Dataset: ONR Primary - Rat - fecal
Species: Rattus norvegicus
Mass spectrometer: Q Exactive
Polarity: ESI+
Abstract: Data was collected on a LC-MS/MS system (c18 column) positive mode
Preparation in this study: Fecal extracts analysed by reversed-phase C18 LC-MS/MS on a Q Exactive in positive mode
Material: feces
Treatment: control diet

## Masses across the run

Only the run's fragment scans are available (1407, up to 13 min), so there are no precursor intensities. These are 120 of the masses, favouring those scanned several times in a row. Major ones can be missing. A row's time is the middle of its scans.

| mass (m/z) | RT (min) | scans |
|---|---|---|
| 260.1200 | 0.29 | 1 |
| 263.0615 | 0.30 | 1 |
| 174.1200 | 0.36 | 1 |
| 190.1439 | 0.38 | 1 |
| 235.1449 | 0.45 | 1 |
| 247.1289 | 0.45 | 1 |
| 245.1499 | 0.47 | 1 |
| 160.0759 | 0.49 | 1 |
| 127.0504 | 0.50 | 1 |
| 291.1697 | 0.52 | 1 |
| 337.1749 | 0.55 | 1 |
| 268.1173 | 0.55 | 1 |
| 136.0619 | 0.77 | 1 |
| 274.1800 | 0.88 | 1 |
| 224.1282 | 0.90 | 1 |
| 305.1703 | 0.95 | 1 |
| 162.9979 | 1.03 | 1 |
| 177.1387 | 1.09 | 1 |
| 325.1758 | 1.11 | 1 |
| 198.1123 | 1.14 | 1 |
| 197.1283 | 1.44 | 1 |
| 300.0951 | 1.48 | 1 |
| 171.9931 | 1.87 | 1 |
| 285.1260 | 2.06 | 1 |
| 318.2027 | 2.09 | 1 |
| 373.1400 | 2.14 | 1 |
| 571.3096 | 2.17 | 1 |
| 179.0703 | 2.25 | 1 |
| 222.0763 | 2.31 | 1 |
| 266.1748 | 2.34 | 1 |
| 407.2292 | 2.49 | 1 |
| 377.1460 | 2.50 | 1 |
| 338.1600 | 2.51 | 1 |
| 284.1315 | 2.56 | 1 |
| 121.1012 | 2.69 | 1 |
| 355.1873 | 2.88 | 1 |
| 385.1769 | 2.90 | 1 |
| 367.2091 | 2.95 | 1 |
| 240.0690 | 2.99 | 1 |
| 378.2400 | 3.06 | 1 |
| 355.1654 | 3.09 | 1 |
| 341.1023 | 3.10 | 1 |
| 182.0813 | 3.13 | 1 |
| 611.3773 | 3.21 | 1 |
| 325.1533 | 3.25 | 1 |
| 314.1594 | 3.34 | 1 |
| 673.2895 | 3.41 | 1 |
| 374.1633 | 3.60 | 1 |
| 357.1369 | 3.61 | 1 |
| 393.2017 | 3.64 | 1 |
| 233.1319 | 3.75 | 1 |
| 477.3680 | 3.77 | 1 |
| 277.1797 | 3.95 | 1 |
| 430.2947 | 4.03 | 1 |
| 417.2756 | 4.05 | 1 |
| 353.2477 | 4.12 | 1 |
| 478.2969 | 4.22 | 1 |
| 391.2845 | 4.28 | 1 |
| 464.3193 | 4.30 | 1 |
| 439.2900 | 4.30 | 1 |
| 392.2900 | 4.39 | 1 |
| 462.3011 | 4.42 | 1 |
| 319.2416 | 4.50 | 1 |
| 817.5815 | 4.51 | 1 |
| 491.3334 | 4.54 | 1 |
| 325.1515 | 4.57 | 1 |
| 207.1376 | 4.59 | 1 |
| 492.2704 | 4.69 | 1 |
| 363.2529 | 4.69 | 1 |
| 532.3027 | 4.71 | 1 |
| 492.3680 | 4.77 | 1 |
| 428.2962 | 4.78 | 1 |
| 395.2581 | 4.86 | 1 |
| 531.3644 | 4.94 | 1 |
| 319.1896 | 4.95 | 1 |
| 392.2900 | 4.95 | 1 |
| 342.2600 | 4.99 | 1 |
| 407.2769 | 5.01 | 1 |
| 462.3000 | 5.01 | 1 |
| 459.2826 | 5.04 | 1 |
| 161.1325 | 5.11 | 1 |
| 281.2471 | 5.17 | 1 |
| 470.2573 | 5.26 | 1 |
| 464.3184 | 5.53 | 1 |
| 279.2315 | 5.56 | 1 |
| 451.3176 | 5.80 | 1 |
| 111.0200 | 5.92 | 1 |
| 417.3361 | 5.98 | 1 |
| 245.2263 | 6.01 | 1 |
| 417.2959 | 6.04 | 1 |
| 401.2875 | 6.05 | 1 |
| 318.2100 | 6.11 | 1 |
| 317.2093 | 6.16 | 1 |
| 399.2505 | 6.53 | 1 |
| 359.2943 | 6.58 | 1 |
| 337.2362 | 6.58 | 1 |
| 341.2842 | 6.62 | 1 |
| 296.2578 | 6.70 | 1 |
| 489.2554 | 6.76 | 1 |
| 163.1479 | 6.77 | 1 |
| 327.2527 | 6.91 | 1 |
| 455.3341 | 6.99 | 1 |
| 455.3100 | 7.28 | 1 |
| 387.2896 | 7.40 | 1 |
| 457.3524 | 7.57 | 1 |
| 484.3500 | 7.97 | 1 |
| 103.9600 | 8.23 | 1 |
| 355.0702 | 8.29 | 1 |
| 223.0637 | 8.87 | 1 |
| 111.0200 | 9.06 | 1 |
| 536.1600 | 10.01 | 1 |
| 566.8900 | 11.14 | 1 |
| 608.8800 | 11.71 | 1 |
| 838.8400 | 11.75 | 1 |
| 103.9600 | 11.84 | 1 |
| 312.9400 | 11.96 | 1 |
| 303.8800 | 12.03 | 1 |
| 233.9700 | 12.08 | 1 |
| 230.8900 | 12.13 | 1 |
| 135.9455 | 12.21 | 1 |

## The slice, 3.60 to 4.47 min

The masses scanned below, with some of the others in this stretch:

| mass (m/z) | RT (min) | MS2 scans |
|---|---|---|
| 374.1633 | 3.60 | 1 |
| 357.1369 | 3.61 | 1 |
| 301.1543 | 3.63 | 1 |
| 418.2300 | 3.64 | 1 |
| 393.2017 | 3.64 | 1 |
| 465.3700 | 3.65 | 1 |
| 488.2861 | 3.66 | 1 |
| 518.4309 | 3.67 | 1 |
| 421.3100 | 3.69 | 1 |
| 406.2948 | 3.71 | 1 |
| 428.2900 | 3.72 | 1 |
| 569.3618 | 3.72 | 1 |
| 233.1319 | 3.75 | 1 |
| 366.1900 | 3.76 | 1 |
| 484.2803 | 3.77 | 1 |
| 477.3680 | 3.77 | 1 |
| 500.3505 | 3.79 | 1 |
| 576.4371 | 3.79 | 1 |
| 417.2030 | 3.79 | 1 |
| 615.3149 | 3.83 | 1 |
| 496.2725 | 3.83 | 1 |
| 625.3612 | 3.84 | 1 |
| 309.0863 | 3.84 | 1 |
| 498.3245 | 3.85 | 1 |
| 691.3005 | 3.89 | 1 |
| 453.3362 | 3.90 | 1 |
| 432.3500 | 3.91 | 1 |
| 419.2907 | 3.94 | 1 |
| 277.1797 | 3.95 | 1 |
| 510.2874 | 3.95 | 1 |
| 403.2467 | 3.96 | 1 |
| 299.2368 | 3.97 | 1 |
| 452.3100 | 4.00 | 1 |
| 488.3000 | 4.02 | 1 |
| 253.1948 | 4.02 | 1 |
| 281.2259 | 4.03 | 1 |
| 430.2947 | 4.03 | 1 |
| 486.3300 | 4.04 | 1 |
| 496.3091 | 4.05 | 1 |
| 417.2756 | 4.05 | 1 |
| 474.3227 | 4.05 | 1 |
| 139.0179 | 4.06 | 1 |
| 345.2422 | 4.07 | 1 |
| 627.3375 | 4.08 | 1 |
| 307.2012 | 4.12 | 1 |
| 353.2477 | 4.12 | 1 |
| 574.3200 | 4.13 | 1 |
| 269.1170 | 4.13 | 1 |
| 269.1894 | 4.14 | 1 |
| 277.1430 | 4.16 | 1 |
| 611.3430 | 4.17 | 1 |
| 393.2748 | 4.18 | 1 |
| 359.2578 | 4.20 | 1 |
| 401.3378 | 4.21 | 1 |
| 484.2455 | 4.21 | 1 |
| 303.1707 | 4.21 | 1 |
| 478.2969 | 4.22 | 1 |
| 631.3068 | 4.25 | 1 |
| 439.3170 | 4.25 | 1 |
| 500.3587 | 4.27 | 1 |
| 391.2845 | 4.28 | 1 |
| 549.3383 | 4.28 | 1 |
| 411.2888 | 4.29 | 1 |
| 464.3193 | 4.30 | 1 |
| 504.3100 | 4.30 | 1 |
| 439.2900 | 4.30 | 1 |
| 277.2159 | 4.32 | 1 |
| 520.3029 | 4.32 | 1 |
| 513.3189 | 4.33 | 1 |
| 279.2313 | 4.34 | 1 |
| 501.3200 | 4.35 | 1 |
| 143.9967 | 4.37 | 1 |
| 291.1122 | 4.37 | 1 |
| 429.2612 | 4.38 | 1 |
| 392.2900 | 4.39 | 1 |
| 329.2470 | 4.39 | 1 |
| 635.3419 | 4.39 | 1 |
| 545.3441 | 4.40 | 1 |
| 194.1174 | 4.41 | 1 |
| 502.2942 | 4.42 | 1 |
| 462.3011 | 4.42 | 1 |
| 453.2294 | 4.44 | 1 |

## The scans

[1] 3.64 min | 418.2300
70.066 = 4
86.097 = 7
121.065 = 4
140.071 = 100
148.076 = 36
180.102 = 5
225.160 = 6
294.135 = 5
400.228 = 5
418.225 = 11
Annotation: Ion C22H32N3O5+, likely [M+H]+ of C22H31N3O5; structure open. Confidence 0.91.
Assigned peaks: 70.066: C4H8N+; 86.097: C5H12N+; 121.065: C8H9O+; 140.071: C7H10NO2+; 148.076: C9H10NO+; 180.102: C10H14NO2+; 225.160: C12H21N2O2+; 294.135: C15H20NO5+
Ranked candidates for C22H31N3O5 [M+H]+: CCC(C)C(NC(=O)C1CCCN1C(C)=O)C(=O)NC(Cc1ccccc1)C(=O)O (in silico): 10%; CC(=O)N1CCCC1C(=O)NC(CC(C)C)C(=O)NC(Cc1ccccc1)C(=O)O (in silico): 4%; CC(=O)N1CCCC1C(=O)NC(Cc1ccccc1)C(=O)NC(CC(C)C)C(=O)O: 3%; other: 83%

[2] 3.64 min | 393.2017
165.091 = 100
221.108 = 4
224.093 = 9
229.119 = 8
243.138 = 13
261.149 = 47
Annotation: Ion C20H29N2O6+, likely [M+H]+ of C20H28N2O6; structure open. Confidence 0.91. Class: Carboxylic acids and derivatives.
Assigned peaks: 165.091: C10H13O2+; 224.093: C11H14NO4+; 229.119: C10H17N2O4+; 243.138: C16H19O2+; 261.149: C16H21O3+
Ranked candidates for C20H28N2O6 [M+H]+: Cc1c(C)c2c(c(C)c1O)CCC(C)(CCC(=O)NC(CC(N)=O)C(=O)O)O2 (in silico): 18%; other: 82%

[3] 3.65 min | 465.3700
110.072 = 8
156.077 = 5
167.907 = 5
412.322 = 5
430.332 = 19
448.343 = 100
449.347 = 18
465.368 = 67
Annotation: Ion C27H49N2O4+, likely [M+H]+ of C27H48N2O4; structure open. Confidence 0.75. Class: Steroids and steroid derivatives.
Assigned peaks: 412.322: C27H42NO2+ (2 H2O + NH3 lost); 430.332: C27H44NO3+ (H2O + NH3 lost); 448.343: C27H46NO4+ (NH3 lost); 465.368: C27H49N2O4+ (precursor)
Ranked candidates for C27H48N2O4 [M+H]+: CC(CCC(=O)NCCCN)C1CCC2C3C(O)C(O)C4CC(O)CCC4(C)C3CCC12C (in silico): 15%; CC(CCC(=O)NCCCN)C1C(O)CC2C3C(O)CC4CC(O)CCC4(C)C3CCC21C (in silico): 4%; other: 81%

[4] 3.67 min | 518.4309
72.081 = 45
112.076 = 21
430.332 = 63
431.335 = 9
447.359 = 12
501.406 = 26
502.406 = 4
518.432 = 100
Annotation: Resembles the [M+H]+ spectrum of a known compound (CC(CCC(=O)NCCCNCCCCN)C1CCC2C3C(O)CC4CC(O)CCC4(C)C3CCC12C, m/z 520.4473); the precursor differs by -H2. So [M+H]+ of C31H55N3O3. Reads as two fewer hydrogens (one more ring or double bond). The link is tentative.
Assigned peaks: 72.081: C4H10N+; 112.076: C6H10NO+; 430.332: C27H44NO3+ (C4H12N2 lost); 501.406: C31H53N2O3+ (NH3 lost); 518.432: C31H56N3O3+ (precursor)

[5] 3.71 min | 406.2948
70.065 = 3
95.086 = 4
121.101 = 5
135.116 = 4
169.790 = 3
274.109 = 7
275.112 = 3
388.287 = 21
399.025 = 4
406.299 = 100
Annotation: By mass alone: 135.116 C10H15+, 121.101 C9H13+, 95.086 C7H11+, 70.065 C4H8N+. No confident formula. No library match.

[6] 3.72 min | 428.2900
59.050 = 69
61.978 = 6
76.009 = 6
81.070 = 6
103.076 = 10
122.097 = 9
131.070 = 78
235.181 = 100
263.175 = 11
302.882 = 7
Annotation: By mass alone: 122.097 C8H12N+, 103.076 C5H11O2+, 81.070 C6H9+, 59.050 C3H7O+. Ranked ion formulas (unconfirmed): C25H38N3O3+ 0.46. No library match.

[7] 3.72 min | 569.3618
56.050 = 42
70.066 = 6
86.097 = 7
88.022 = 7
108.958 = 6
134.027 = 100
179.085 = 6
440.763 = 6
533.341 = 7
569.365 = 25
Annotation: Ion C30H53N2O6S+, likely [M+H]+ of C30H52N2O6S; structure open. Confidence 0.95. Class: Steroids and steroid derivatives.
Assigned peaks: 56.050: C3H6N+; 70.066: C4H8N+; 86.097: C5H12N+; 88.022: C3H6NS+; 108.958: CHO4S+; 134.027: C4H8NO2S+; 533.341: C30H49N2O4S+ (2 H2O lost); 569.365: C30H53N2O6S+ (precursor)

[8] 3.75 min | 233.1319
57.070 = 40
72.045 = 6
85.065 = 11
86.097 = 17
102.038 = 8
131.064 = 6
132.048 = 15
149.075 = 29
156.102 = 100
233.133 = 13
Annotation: Ion C10H21N2O2S+, likely [M+H]+ of C10H20N2O2S; structure open. Confidence 0.99. Class: Carboxylic acids and derivatives.
Assigned peaks: 57.070: C4H9+; 72.045: C3H6NO+; 85.065: C5H9O+; 86.097: C5H12N+; 102.038: C4H8NS+; 131.064: C5H11N2S+; 132.048: C5H10NOS+; 149.075: C5H13N2OS+ (C5H8O lost); 156.102: C8H14NO2+ (C2H7NS lost); 233.133: C10H21N2O2S+ (precursor)
Ranked candidates for C10H20N2O2S [M+H]+: CCC(C)C(=O)NCCC(=O)NCCS (in silico): 15%; other: 85%

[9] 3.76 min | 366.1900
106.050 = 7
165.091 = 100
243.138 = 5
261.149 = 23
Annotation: Ion formula C19H28NO6+; adduct and structure open. Confidence 0.98.
Assigned peaks: 106.050: C3H8NO3+; 165.091: C10H13O2+; 243.138: C16H19O2+; 261.149: C16H21O3+

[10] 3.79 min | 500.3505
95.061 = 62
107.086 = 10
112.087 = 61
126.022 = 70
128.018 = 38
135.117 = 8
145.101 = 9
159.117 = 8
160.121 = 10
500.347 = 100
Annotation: By mass alone: 159.117 C12H15+, 145.101 C11H13+, 135.117 C10H15+, 107.086 C8H11+, 95.061 C5H7N2+. No confident formula. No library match. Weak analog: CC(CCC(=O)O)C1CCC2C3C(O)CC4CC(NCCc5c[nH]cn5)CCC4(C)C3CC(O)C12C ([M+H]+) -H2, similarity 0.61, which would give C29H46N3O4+.

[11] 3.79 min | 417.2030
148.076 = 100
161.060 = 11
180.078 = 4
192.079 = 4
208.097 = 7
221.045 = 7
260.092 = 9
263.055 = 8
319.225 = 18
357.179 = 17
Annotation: Ranked ion formulas (unconfirmed): C22H29N2O6+ 0.10. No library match.

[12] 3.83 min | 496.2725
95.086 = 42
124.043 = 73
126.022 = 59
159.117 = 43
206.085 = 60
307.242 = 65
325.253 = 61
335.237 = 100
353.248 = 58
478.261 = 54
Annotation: Ion formula C26H42NO6S+; adduct and structure open. Confidence 1.00. Class: Steroids and steroid derivatives.
Assigned peaks: 95.086: C7H11+; 124.043: C3H10NO2S+; 126.022: C2H8NO3S+; 159.117: C12H15+; 206.085: C8H16NO3S+; 307.242: C23H31+; 325.253: C23H33O+; 335.237: C24H31O+; 353.248: C24H33O2+; 478.261: C26H40NO5S+ (H2O lost)

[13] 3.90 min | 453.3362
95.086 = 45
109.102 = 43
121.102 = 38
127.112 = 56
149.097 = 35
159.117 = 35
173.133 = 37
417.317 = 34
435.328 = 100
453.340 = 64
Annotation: Ion formula C30H45O3+; adduct and structure open. Confidence 0.99.
Assigned peaks: 95.086: C7H11+; 109.102: C8H13+; 121.102: C9H13+; 127.112: C8H15O+; 149.097: C10H13O+; 159.117: C12H15+; 173.133: C13H17+; 417.317: C30H41O+ (2 H2O lost); 435.328: C30H43O2+ (H2O lost); 453.340: C30H45O3+ (precursor)

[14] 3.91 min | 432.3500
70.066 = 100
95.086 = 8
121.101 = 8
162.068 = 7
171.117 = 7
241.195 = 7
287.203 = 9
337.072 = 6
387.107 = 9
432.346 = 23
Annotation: By mass alone: 171.117 C13H15+, 121.101 C9H13+, 95.086 C7H11+, 70.066 C4H8N+. Ranked ion formulas (unconfirmed): C24H50NO3S+ 0.42. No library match.

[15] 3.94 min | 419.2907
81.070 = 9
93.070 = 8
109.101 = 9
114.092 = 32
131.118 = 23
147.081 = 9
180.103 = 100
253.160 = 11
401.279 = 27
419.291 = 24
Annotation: Ion formula C24H39N2O4+; adduct and structure open. Confidence 1.00.
Assigned peaks: 81.070: C6H9+; 93.070: C7H9+; 109.101: C8H13+; 114.092: C6H12NO+; 131.118: C6H15N2O+; 147.081: C10H11O+; 180.103: C10H14NO2+; 401.279: C24H37N2O3+ (H2O lost); 419.291: C24H39N2O4+ (precursor)

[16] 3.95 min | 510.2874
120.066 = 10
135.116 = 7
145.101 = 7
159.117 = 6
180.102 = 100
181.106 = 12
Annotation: Ranked ion formulas (unconfirmed): C27H44NO6S+ 0.71. Assuming C27H44NO6S+: peaks explained: 180.102 C10H14NO2+, 159.117 C12H15+, 145.101 C11H13+, 135.116 C10H15+, 120.066 C4H10NO3+. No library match.

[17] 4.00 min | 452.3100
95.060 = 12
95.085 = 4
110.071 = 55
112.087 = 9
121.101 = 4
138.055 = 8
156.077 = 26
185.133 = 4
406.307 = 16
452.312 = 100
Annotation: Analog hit: His-CA | CC(CCC(=O)NC(Cc1c[nH]cn1)C(=O)O)C1CCC2C3C(O)CC4CC(O)CCC4(C)C3CC(O)C12C | [M+H-H2O]+ | delta -76.0313 | -C6H4. That gives C24H42N3O5+. The scaffold is a hypothesis.
Assigned peaks: 95.060: C5H7N2+; 95.085: C7H11+; 110.071: C5H8N3+; 112.087: C5H10N3+; 121.101: C9H13+; 156.077: C6H10N3O2+; 185.133: C14H17+; 452.312: C24H42N3O5+ (precursor)

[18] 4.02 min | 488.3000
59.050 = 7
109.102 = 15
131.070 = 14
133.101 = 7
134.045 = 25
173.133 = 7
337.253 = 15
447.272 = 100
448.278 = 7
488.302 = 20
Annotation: Ion formula C28H42NO6+; adduct and structure open. This scan alone may not settle the call.

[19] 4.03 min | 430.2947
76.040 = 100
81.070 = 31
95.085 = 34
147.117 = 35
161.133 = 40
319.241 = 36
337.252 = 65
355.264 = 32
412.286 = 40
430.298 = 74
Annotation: Ion formula C26H40NO4+; adduct and structure open. Confidence 1.00. Class: Steroids and steroid derivatives.
Assigned peaks: 76.040: C2H6NO2+; 81.070: C6H9+; 95.085: C7H11+; 147.117: C11H15+; 161.133: C12H17+; 319.241: C24H31+; 337.252: C24H33O+ (C2H7NO3 lost); 355.264: C24H35O2+ (C2H5NO2 lost); 412.286: C26H38NO3+ (H2O lost); 430.298: C26H40NO4+ (precursor)

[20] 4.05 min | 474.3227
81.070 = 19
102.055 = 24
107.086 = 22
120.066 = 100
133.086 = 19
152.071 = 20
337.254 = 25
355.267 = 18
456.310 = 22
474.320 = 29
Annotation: Ion formula C28H44NO5+; adduct and structure open. Confidence 1.00. Class: Steroids and steroid derivatives.
Assigned peaks: 81.070: C6H9+; 102.055: C4H8NO2+; 107.086: C8H11+; 120.066: C4H10NO3+; 152.071: C8H10NO2+; 337.254: C24H33O+; 456.310: C28H42NO4+ (H2O lost); 474.320: C28H44NO5+ (precursor)

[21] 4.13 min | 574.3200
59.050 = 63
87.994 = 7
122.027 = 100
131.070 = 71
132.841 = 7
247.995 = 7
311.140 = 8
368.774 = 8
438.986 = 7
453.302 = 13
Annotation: By mass alone: 59.050 C3H7O+. Ranked ion formulas (unconfirmed): C32H48NO6S+ 0.13. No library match.

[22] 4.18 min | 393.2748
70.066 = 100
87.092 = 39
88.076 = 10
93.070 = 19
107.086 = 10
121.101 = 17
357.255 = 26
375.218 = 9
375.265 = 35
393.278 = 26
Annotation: Ion C22H37N2O4+, likely [M+H]+ of C22H36N2O4; structure open. This scan alone may not settle the call. Confidence 0.78.
Assigned peaks: 70.066: C4H8N+; 87.092: C4H11N2+; 88.076: C4H10NO+; 93.070: C7H9+; 107.086: C8H11+; 121.101: C9H13+; 357.255: C22H33N2O2+ (2 H2O lost); 375.265: C22H35N2O3+ (H2O lost); 393.278: C22H37N2O4+ (precursor)

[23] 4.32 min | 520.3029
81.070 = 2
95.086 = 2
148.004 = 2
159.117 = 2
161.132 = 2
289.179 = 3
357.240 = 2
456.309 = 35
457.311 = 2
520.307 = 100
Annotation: Ion C27H47NNaO5S+, likely [M+Na]+ of C27H47NO5S; structure open. Confidence 0.72. Class: Steroids and steroid derivatives.
Assigned peaks: 81.070: C6H9+; 95.086: C7H11+; 159.117: C12H15+; 161.132: C12H17+; 357.240: C21H34NaO3+; 456.309: C26H43NNaO4+ (CH4OS lost); 520.307: C27H47NNaO5S+ (precursor)

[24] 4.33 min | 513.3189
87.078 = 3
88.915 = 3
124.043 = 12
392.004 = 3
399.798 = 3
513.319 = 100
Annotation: Best ion formula, uncertain: C29H46NaO6+. Another ion of the same compound would help confirm this.

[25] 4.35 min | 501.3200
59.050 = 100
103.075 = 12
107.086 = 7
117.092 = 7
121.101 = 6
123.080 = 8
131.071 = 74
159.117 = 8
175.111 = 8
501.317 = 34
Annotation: Best ion formula, uncertain: C28H46NaO6+. This scan alone may not settle the call. Confidence 0.66.
Assigned peaks: 59.050: C3H7O+; 103.075: C5H11O2+; 107.086: C8H11+; 117.092: C6H13O2+; 121.101: C9H13+; 123.080: C8H11O+; 131.071: C6H11O3+; 159.117: C12H15+; 175.111: C12H15O+; 501.317: C28H46NaO6+ (precursor)

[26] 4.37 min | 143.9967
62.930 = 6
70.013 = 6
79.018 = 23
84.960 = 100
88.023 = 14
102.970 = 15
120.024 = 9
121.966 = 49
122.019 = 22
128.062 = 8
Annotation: Likely inorganic or metal-containing ion. Confidence 0.80.

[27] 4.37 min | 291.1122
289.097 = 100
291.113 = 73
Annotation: Best ion formula, uncertain: C18H15N2O2+. This scan alone may not settle the call.

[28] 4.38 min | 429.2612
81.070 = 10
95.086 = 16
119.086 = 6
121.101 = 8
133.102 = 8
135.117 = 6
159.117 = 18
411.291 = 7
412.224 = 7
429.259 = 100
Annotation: Best ion formula, uncertain: C24H38NaO5+. Confidence 0.83.
Assigned peaks: 81.070: C6H9+; 95.086: C7H11+; 119.086: C9H11+; 121.101: C9H13+; 133.102: C10H13+; 135.117: C10H15+; 159.117: C12H15+; 429.259: C24H38NaO5+ (precursor)

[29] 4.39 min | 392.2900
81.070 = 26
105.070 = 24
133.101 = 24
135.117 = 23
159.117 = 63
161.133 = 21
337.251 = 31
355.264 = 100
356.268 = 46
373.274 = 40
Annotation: Tentatively 12-Ketolithocholic acid, CC(CCC(=O)O)C1CCC2C3CCC4CC(O)CCC4(C)C3CC(=O)C12C or a related isomer (C24H38O4, [M+H]+). The selected precursor is its M+1 isotope peak. Confidence 0.68.

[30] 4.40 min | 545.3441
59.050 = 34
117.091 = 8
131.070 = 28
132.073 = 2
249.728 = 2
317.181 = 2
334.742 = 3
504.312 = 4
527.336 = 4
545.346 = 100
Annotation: Best ion formula, uncertain: C30H50NaO7+. This scan alone may not settle the call. Confidence 0.70.
Assigned peaks: 59.050: C3H7O+; 117.091: C6H13O2+; 131.070: C6H11O3+; 527.336: C30H48NaO6+ (H2O lost); 545.346: C30H50NaO7+ (precursor)

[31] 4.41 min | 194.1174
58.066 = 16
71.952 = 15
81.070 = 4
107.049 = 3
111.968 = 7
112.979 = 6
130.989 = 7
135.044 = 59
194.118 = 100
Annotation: Ion C11H16NO2+, likely [M]+ of C11H16NO2; structure open. Confidence 0.80.
Assigned peaks: 58.066: C3H8N+; 81.070: C6H9+; 107.049: C7H7O+ (C4H9NO lost); 135.044: C8H7O2+ (C3H9N lost); 194.118: C11H16NO2+ (precursor)
Ranked candidates for C11H16NO2 [M]+: (4-carboxyphenyl)methyl-trimethylazanium, C[N+](C)(C)Cc1ccc(C(=O)O)cc1: 48%; (3-carboxyphenyl)methyl-trimethylazanium, C[N+](C)(C)Cc1cccc(C(=O)O)c1: 3%; other: 49%

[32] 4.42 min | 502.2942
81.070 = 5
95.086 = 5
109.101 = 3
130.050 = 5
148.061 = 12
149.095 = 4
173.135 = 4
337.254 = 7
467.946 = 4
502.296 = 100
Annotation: Ion C27H45NNaO4S+, likely [M+Na]+ of C27H45NO4S; structure open. Another ion of the same compound would help confirm this. Confidence 0.77.
Assigned peaks: 81.070: C6H9+; 95.086: C7H11+; 109.101: C8H13+; 130.050: C5H8NO3+; 148.061: C5H10NO4+; 502.296: C27H45NNaO4S+ (precursor)

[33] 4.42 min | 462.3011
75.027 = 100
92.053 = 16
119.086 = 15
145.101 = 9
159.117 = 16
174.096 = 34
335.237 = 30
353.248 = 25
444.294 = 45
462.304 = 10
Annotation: By mass alone: 159.117 C12H15+, 145.101 C11H13+, 119.086 C9H11+. Ranked ion formulas (unconfirmed): C27H44NO3S+ 0.30. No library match.

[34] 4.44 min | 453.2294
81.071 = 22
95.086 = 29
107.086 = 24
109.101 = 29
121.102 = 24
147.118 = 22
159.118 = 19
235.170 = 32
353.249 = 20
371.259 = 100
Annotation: By mass alone: 159.118 C12H15+, 147.118 C11H15+, 121.102 C9H13+, 109.101 C8H13+, 107.086 C8H11+, 95.086 C7H11+, 81.071 C6H9+. Ranked ion formulas (unconfirmed): C24H37O6S+ 0.09. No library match.

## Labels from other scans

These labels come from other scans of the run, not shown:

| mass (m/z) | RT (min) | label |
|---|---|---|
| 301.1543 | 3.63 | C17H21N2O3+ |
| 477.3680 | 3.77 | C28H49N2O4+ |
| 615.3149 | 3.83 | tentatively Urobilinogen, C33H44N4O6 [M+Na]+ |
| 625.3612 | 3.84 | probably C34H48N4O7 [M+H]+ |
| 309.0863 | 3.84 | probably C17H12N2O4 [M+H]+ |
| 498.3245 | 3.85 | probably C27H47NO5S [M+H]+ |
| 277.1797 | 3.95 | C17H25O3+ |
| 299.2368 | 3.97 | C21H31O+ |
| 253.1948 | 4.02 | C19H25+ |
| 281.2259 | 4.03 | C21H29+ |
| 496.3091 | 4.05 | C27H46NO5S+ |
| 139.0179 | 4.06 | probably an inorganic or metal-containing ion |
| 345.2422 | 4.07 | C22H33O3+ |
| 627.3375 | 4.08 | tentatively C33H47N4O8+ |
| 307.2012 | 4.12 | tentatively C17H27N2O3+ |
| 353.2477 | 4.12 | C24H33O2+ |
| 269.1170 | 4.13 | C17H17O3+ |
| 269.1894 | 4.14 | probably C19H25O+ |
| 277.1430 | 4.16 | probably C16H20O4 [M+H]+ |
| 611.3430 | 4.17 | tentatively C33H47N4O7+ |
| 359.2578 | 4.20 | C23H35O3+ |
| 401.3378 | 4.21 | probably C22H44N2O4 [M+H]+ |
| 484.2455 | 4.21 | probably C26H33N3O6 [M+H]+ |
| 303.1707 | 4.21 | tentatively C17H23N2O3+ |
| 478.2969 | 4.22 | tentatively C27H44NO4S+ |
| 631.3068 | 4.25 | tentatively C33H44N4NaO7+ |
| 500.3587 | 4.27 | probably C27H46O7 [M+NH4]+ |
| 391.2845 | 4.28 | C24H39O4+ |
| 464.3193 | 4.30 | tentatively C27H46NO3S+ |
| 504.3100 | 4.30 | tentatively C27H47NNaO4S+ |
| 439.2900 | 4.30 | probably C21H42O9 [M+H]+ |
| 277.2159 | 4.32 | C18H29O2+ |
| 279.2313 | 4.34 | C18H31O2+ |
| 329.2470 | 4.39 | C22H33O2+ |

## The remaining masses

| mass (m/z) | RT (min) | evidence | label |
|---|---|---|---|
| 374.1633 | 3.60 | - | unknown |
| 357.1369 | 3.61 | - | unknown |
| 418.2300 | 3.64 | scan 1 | probably C22H31N3O5 [M+H]+ |
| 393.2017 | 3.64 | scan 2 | probably C20H28N2O6 [M+H]+ |
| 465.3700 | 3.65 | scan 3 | probably C27H48N2O4 [M+H]+ |
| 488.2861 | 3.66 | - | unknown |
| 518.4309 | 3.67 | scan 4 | probably C31H55N3O3 [M+H]+ |
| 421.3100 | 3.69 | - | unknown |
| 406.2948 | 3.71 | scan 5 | unknown |
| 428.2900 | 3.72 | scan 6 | unknown |
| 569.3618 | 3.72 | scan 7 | probably C30H52N2O6S [M+H]+ |
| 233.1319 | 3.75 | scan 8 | probably C10H20N2O2S [M+H]+ |
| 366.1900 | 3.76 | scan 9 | C19H28NO6+ |
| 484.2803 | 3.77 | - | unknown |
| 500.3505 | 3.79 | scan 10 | unknown |
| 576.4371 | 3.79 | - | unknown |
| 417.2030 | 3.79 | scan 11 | unknown |
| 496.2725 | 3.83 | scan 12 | C26H42NO6S+ |
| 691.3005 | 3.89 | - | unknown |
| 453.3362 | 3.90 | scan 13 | C30H45O3+ |
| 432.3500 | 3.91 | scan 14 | unknown |
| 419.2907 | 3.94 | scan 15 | C24H39N2O4+ |
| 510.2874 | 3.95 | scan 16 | unknown |
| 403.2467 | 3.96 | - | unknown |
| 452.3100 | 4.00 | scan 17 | C24H42N3O5+ |
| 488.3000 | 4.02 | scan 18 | probably C28H42NO6+ |
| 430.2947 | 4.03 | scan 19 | C26H40NO4+ |
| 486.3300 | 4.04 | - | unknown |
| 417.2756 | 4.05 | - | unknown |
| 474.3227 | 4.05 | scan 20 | C28H44NO5+ |
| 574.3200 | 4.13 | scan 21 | unknown |
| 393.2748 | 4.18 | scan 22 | probably C22H36N2O4 [M+H]+ |
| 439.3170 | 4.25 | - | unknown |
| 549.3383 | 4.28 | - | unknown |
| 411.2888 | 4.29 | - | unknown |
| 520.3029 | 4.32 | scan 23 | probably C27H47NO5S [M+Na]+ |
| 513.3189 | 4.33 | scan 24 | tentatively C29H46NaO6+ |
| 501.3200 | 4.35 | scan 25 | tentatively C28H46NaO6+ |
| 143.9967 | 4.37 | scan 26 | probably an inorganic or metal-containing ion |
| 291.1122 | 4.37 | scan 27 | tentatively C18H15N2O2+ |
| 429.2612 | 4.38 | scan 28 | tentatively C24H38NaO5+ |
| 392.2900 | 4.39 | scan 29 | perhaps an isotope peak of C24H39O4+ |
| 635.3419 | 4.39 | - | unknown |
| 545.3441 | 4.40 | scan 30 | tentatively C30H50NaO7+ |
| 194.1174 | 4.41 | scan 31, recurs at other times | probably C11H16NO2 [M]+ (perhaps background, or a peak's tail) |
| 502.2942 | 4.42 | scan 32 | probably C27H45NO4S [M+Na]+ |
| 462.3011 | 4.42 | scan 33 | unknown |
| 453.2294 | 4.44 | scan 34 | unknown |